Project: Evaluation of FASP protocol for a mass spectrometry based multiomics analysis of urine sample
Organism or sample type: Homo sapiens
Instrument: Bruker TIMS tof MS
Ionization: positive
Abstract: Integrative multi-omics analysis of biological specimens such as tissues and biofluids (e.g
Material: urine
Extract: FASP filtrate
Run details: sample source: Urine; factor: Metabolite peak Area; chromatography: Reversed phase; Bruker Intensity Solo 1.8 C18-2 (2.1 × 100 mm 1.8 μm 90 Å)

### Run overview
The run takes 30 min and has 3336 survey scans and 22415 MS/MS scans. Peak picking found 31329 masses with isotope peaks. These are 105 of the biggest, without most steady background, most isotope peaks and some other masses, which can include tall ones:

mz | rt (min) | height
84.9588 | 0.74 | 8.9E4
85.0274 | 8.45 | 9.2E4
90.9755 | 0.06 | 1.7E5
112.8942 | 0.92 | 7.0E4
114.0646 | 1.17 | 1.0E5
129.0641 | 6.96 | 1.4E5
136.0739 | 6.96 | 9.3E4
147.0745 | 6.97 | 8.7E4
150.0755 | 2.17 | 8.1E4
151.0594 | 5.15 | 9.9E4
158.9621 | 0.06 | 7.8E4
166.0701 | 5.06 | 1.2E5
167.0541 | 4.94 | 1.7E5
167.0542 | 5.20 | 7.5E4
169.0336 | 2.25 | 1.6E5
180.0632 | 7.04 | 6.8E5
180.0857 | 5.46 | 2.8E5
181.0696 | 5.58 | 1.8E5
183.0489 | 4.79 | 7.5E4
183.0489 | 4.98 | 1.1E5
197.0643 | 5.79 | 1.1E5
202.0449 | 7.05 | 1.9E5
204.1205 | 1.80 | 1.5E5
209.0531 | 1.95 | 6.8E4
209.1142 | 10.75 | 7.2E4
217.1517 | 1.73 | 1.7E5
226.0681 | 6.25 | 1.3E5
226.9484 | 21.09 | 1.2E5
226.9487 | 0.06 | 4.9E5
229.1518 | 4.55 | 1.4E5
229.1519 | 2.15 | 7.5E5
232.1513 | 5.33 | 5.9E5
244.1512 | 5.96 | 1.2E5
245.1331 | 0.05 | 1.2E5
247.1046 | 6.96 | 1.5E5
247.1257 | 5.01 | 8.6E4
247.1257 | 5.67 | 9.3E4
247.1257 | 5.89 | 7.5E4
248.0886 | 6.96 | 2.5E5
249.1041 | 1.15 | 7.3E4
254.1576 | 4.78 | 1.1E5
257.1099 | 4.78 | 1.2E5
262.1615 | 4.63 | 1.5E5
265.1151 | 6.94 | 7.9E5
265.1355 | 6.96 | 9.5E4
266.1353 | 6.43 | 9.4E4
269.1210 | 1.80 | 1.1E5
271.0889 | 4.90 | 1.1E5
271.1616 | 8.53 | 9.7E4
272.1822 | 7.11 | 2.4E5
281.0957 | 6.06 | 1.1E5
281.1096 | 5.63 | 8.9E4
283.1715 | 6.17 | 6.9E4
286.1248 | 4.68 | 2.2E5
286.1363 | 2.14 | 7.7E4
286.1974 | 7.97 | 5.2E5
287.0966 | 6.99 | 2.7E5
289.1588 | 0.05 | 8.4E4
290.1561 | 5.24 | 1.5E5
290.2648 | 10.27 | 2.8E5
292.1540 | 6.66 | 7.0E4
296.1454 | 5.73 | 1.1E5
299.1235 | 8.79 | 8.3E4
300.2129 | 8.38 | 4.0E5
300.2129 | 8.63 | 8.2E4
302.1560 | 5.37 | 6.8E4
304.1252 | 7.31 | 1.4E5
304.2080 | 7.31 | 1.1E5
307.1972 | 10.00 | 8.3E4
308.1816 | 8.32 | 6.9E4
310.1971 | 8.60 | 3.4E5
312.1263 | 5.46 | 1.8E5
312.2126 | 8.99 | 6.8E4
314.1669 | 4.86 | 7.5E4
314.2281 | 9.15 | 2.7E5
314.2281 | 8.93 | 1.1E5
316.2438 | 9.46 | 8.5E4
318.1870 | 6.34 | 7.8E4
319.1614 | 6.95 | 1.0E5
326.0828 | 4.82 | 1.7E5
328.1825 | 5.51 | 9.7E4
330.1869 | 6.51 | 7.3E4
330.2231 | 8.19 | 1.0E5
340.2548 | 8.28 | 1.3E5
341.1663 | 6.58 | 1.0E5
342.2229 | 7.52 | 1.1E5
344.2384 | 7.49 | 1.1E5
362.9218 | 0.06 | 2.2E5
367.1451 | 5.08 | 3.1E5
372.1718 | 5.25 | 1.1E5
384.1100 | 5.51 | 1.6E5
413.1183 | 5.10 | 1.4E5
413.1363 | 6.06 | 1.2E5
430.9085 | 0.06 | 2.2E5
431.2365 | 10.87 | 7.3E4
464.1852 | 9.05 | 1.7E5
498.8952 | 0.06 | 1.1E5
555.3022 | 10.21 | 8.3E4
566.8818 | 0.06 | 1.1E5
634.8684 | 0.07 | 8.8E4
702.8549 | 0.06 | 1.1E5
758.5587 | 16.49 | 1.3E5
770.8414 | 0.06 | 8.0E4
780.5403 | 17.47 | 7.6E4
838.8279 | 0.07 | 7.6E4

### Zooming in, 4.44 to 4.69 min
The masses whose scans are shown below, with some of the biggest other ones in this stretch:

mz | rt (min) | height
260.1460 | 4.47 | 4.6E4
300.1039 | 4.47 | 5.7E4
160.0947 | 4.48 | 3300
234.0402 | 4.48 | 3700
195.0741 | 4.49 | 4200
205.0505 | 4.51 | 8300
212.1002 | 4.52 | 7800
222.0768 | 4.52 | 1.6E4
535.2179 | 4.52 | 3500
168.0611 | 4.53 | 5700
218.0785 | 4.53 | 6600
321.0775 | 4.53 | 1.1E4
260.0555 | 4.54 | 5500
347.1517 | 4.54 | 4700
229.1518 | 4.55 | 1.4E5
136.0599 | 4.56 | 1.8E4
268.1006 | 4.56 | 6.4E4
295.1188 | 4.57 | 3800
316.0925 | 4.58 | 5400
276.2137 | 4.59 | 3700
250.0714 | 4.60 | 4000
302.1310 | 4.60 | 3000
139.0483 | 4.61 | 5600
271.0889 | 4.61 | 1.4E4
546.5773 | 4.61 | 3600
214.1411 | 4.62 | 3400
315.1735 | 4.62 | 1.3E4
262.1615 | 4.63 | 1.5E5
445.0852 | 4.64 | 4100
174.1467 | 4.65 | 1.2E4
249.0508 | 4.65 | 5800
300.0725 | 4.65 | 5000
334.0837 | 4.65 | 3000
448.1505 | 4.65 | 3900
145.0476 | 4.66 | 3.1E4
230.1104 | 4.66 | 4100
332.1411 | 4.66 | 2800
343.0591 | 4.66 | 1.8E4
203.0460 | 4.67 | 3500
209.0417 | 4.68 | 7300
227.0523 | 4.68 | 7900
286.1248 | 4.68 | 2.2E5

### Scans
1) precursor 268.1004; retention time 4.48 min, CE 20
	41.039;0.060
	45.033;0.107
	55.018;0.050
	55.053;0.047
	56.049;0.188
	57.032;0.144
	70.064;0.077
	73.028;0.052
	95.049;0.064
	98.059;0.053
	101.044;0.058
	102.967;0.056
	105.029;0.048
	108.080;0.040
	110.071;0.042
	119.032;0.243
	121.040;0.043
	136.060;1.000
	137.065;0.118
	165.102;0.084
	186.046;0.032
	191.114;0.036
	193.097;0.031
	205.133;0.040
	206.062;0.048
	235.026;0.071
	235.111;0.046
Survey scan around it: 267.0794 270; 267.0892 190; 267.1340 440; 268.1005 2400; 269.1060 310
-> Ion formula probably C10H14N5O4+.
Chance of each structure for C10H13N5O4 [M+H]+: 0.25 Adenosine, Nc1ncnc2c1ncn2C1OC(CO)C(O)C1O | 0.75 other
Annotated peaks: 41.039 = C3H5+ | 45.033 = C2H5O+ | 55.018 = C3H3O+ | 55.053 = C4H7+ | 56.049 = C3H6N+ | 57.032 = C3H5O+ | 70.064 = C4H8N+ | 73.028 = C3H5O2+ | 95.049 = C6H7O+ | 98.059 = C5H8NO+ | 105.029 = C2H5N2O3+ | 110.071 = C5H8N3+ | 119.032 = C4H7O4+ | 165.102 = C9H13N2O+

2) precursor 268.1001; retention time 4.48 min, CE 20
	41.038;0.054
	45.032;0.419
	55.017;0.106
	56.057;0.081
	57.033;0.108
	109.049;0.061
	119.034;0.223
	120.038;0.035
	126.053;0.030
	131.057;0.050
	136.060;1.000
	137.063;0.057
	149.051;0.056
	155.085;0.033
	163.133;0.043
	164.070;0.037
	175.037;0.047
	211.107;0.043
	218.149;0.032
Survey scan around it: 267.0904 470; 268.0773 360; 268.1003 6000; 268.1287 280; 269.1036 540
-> Tentatively Adenosine, Nc1ncnc2c1ncn2C1OC(CO)C(O)C1O or a related isomer (C10H13N5O4, [M+H]+). Likely class: Purine nucleosides.
Chance of each structure for C10H13N5O4 [M+H]+: 0.43 Adenosine, Nc1ncnc2c1ncn2C1OC(CO)C(O)C1O | 0.57 other
Annotated peaks: 41.038 = C3H5+ | 45.032 = C2H5O+ | 55.017 = C3H3O+ | 57.033 = C3H5O+

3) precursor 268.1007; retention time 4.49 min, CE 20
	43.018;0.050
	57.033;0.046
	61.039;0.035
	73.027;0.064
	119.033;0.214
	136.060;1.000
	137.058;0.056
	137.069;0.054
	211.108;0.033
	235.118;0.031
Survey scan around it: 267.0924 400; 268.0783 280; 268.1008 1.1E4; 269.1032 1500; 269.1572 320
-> Likely Adenosine, Nc1ncnc2c1ncn2C1OC(CO)C(O)C1O (C10H13N5O4, [M+H]+).
Chance of each structure for C10H13N5O4 [M+H]+: 0.74 Adenosine, Nc1ncnc2c1ncn2C1OC(CO)C(O)C1O | 0.26 other
Annotated peaks: 43.018 = C2H3O+ | 57.033 = C3H5O+ | 73.027 = C3H5O2+

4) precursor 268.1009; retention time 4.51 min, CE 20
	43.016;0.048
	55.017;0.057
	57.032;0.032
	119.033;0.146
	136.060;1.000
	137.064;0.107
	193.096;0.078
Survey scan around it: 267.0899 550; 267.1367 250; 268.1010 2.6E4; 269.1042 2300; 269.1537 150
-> Composition C10H14N5O4+; not identified further.
Annotated peaks: 55.017 = C3H3O+

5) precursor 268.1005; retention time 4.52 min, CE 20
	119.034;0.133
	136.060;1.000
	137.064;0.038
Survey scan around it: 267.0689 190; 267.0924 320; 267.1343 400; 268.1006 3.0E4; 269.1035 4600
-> Composition C10H14N5O4+; not identified further. Likely class: Purine nucleosides.

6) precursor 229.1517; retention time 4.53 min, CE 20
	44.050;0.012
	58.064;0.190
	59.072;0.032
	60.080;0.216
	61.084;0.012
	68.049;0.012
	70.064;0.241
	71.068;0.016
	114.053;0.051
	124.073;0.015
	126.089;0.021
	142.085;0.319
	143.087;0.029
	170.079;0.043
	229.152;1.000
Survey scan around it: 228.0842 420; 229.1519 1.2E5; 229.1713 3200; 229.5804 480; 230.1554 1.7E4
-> Ion formula probably C11H21N2O3+.
Annotated peaks: 58.064 = C3H8N+ | 60.080 = C3H10N+ | 70.064 = C4H8N+ | 114.053 = C5H8NO2+ | 124.073 = C7H10NO+ | 126.089 = C7H12NO+ | 142.085 = C7H12NO2+ | 170.079 = C8H12NO3+ | 229.152 = C11H21N2O3+ (precursor)

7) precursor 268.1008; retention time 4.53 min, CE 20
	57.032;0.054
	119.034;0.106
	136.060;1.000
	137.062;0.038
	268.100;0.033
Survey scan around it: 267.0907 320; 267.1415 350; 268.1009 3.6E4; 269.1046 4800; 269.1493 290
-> Composition C10H14N5O4+; not identified further.
Annotated peaks: 57.032 = C3H5O+ | 268.100 = C10H14N5O4+ (precursor)

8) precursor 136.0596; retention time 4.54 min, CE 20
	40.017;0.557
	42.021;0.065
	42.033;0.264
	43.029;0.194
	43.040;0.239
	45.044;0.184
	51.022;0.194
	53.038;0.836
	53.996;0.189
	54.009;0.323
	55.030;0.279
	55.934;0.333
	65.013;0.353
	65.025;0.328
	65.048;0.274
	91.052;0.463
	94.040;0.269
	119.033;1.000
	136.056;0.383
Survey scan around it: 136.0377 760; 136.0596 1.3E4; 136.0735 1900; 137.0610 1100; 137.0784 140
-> Comes out with scan 3, whose fragments include this mass, so it may be a piece formed before the scan. From this scan alone: Ion formula probably C5H6N5+.
Annotated peaks: 40.017 = C2H2N+ | 42.033 = C2H4N+ | 55.030 = C2H3N2+ | 65.013 = C3HN2+ | 94.040 = C4H4N3+ | 119.033 = C5H3N4+

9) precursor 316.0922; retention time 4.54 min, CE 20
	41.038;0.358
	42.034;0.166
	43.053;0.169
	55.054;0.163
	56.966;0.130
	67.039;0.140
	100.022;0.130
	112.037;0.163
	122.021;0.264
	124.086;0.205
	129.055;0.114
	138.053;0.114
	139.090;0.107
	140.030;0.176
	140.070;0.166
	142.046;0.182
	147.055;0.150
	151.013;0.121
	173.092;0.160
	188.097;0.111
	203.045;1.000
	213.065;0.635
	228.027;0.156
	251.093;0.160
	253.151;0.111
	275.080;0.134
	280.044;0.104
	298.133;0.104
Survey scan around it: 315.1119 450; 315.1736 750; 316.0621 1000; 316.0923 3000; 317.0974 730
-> By mass alone: 55.054 C4H7+, 43.053 C3H7+, 42.034 C2H4N+, 41.038 C3H5+.

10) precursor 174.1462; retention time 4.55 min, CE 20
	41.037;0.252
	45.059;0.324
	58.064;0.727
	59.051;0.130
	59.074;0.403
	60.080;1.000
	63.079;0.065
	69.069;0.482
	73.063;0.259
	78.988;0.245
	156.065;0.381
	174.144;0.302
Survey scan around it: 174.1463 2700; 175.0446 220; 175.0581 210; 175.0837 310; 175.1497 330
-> Composition C9H20NO2+; not identified further.
Annotated peaks: 41.037 = C3H5+ | 58.064 = C3H8N+ | 59.051 = C3H7O+ | 60.080 = C3H10N+ | 69.069 = C5H9+ | 73.063 = C4H9O+

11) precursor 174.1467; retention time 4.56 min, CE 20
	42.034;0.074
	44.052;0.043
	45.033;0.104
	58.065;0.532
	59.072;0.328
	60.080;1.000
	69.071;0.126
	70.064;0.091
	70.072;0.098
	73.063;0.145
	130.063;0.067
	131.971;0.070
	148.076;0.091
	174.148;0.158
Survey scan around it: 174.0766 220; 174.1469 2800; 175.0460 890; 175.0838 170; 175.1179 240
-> Composition C9H20NO2+; not identified further.
Annotated peaks: 42.034 = C2H4N+ | 45.033 = C2H5O+ | 58.065 = C3H8N+ | 60.080 = C3H10N+ | 69.071 = C5H9+ | 70.064 = C4H8N+ | 73.063 = C4H9O+ | 174.148 = C9H20NO2+ (precursor)

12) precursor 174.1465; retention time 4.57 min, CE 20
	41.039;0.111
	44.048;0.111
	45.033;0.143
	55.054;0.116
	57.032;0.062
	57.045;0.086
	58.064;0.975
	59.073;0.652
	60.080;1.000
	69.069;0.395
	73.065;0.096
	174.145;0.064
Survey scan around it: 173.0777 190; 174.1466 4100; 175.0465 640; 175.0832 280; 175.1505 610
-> Composition C9H20NO2+; not identified further. Likely class: Carboxylic acids and derivatives.
Annotated peaks: 41.039 = C3H5+ | 44.048 = C2H6N+ | 45.033 = C2H5O+ | 55.054 = C4H7+ | 57.032 = C3H5O+ | 58.064 = C3H8N+ | 60.080 = C3H10N+ | 69.069 = C5H9+ | 73.065 = C4H9O+

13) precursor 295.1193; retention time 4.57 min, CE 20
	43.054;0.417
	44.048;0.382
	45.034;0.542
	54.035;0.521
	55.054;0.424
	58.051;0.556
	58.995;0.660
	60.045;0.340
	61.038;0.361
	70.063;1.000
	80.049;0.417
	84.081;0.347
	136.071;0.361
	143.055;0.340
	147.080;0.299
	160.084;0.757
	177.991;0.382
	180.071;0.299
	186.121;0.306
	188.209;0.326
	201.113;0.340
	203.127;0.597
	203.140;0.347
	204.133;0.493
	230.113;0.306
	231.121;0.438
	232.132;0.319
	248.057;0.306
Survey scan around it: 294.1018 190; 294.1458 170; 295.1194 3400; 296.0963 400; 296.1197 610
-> By mass alone: 84.081 C5H10N+, 70.063 C4H8N+, 60.045 C2H6NO+, 55.054 C4H7+, 54.035 C3H4N+, 45.034 C2H5O+, 44.048 C2H6N+, 43.054 C3H7+. Formula candidates: C13H19N4O2S+, score 0.09.

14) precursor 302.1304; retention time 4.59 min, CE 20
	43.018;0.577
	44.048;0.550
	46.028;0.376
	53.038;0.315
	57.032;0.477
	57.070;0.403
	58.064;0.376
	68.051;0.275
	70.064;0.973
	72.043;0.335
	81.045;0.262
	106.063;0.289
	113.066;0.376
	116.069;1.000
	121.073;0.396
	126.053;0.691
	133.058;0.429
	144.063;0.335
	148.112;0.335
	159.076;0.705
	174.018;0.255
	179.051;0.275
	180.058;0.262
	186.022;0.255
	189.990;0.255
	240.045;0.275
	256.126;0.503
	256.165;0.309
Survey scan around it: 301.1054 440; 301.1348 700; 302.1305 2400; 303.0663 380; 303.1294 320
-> Precursor loses CH2O2 to 256.126. By mass alone: 116.069 C5H10NO2+, 72.043 C3H6NO+, 70.064 C4H8N+, 58.064 C3H8N+, 57.070 C4H9+, 57.032 C3H5O+, 44.048 C2H6N+, 43.018 C2H3O+. Formula candidates: C12H20N3O6+, score 0.13.

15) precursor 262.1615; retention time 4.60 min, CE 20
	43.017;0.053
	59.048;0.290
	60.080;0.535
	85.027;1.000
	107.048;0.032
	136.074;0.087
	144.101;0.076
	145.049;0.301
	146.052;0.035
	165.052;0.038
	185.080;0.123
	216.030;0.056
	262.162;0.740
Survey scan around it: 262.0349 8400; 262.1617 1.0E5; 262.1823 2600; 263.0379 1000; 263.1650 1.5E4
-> Tentatively the lipid CAR 5:0;O (C12H23NO5, [M+H]+).
Annotated peaks: 43.017 = C2H3O+ | 59.048 = C3H7O+ | 60.080 = C3H10N+ | 85.027 = C4H5O2+ | 136.074 = C8H10NO+ | 144.101 = C7H14NO2+ | 145.049 = C6H9O4+ | 185.080 = C9H13O4+ | 262.162 = C12H24NO5+ (precursor)

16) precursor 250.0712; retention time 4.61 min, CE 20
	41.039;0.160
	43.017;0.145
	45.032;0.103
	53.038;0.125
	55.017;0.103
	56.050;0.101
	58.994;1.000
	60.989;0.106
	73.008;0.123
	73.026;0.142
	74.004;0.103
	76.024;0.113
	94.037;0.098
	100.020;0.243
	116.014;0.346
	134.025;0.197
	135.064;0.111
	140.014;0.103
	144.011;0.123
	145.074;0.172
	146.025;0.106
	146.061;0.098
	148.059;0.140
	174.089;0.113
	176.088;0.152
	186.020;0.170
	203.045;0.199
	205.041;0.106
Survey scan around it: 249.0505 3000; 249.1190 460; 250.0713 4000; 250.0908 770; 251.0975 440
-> By mass alone: 73.026 C3H5O2+, 56.050 C3H6N+, 55.017 C3H3O+, 45.032 C2H5O+, 43.017 C2H3O+, 41.039 C3H5+. Formula candidates: C9H16NO5S+, score 0.34.

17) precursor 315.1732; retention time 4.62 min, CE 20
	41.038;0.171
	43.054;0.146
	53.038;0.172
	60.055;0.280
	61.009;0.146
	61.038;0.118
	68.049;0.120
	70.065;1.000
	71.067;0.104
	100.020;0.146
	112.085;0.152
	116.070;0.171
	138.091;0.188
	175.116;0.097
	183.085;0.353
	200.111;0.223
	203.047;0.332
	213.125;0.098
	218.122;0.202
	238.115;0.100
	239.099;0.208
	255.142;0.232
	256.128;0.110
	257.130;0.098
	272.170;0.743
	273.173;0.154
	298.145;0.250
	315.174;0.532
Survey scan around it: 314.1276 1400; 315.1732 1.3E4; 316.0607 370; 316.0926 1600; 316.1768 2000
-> Precursor loses NH3 to 298.145, HNCO to 272.170. By mass alone: 116.070 C5H10NO2+, 70.065 C4H8N+, 43.054 C3H7+, 41.038 C3H5+.

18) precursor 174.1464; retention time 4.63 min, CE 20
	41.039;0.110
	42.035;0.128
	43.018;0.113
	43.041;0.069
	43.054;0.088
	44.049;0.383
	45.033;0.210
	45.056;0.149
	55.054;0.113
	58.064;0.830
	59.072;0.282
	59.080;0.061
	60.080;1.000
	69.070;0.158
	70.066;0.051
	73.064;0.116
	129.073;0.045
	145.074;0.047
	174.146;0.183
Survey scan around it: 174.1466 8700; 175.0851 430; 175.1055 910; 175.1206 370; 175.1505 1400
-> Composition C9H20NO2+; not identified further. Likely class: Carboxylic acids and derivatives.
Annotated peaks: 41.039 = C3H5+ | 42.035 = C2H4N+ | 43.018 = C2H3O+ | 43.054 = C3H7+ | 44.049 = C2H6N+ | 45.033 = C2H5O+ | 55.054 = C4H7+ | 58.064 = C3H8N+ | 60.080 = C3H10N+ | 69.070 = C5H9+ | 70.066 = C4H8N+ | 73.064 = C4H9O+ | 174.146 = C9H20NO2+ (precursor)

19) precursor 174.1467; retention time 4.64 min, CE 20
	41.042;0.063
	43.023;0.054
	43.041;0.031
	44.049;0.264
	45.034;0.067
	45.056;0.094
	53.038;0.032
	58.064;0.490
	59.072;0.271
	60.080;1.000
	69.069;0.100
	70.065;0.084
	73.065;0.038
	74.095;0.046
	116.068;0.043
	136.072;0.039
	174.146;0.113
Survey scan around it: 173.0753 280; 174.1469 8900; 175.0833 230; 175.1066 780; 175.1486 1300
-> Composition C9H20NO2+; not identified further. Likely class: Carboxylic acids and derivatives.
Annotated peaks: 44.049 = C2H6N+ | 45.034 = C2H5O+ | 58.064 = C3H8N+ | 60.080 = C3H10N+ | 69.069 = C5H9+ | 70.065 = C4H8N+ | 74.095 = C4H12N+ | 116.068 = C5H10NO2+

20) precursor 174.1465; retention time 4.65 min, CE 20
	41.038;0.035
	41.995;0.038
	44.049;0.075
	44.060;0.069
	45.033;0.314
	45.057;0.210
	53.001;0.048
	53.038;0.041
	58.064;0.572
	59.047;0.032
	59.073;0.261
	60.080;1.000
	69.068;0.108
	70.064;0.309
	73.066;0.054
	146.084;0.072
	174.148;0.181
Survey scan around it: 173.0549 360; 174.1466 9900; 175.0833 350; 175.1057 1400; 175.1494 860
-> Composition C9H20NO2+; not identified further. Likely class: Carboxylic acids and derivatives.
Annotated peaks: 44.049 = C2H6N+ | 45.033 = C2H5O+ | 53.001 = C3HO+ | 53.038 = C4H5+ | 58.064 = C3H8N+ | 60.080 = C3H10N+ | 69.068 = C5H9+ | 70.064 = C4H8N+ | 73.066 = C4H9O+ | 174.148 = C9H20NO2+ (precursor)

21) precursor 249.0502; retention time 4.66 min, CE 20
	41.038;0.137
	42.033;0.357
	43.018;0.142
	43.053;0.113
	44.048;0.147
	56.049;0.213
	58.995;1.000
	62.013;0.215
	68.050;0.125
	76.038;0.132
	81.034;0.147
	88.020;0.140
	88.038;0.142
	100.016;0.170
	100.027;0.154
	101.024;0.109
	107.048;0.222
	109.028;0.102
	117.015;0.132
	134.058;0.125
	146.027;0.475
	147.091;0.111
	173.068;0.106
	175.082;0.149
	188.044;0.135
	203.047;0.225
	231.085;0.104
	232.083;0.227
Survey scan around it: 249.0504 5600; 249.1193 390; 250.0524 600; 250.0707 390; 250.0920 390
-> Precursor loses CH2O2 to 203.047. By mass alone: 88.038 C3H6NO2+, 76.038 C2H6NO2+, 68.050 C4H6N+, 56.049 C3H6N+, 44.048 C2H6N+, 43.053 C3H7+, 43.018 C2H3O+, 42.033 C2H4N+, 41.038 C3H5+. Formula candidates: C8H13N2O5S+, score 0.29.

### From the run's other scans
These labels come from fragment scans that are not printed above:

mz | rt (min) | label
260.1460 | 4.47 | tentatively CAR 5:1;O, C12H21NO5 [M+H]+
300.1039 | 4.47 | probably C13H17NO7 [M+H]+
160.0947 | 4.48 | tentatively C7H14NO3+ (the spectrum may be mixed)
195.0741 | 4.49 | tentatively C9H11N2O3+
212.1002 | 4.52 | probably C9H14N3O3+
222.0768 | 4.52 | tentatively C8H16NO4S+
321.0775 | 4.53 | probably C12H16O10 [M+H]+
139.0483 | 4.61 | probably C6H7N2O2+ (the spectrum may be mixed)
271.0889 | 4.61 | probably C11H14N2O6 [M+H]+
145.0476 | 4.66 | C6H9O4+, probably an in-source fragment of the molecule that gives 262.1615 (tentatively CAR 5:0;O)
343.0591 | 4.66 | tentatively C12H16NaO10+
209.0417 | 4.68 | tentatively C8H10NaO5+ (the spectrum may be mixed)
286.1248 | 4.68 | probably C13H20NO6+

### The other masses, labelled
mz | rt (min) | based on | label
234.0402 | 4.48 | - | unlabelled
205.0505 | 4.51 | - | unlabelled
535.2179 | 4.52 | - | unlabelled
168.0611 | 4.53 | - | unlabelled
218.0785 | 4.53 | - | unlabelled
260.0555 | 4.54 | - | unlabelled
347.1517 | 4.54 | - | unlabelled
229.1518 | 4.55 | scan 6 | tentatively C11H21N2O3+
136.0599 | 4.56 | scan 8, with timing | C5H6N5+, probably an in-source fragment of the molecule that gives 268.1006 (likely Adenosine)
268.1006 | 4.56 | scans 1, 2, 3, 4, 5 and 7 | likely Adenosine, C10H13N5O4 [M+H]+
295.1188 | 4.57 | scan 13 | unlabelled
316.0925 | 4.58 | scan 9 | unlabelled
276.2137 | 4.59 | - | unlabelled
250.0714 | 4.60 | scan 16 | unlabelled
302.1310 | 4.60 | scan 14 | unlabelled
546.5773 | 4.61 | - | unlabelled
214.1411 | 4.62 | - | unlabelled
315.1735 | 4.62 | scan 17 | unlabelled
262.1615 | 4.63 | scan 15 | tentatively CAR 5:0;O, C12H23NO5 [M+H]+
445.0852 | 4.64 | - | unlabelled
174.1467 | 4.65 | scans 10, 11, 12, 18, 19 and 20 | C9H20NO2+
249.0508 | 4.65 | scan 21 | unlabelled
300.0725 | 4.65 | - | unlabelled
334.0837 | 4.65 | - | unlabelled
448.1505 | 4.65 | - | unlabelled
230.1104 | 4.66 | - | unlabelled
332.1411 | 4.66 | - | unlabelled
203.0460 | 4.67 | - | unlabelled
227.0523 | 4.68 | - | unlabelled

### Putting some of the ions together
- At 4.56 min, 2 masses probably come from one molecule, likely Adenosine (C10H13N5O4): 268.1006 [M+H]+ and 136.0599 fragment.
- At 4.63 min, 2 masses probably come from one molecule, tentatively CAR 5:0;O (C12H23NO5): 262.1615 [M+H]+ and 145.0476 fragment.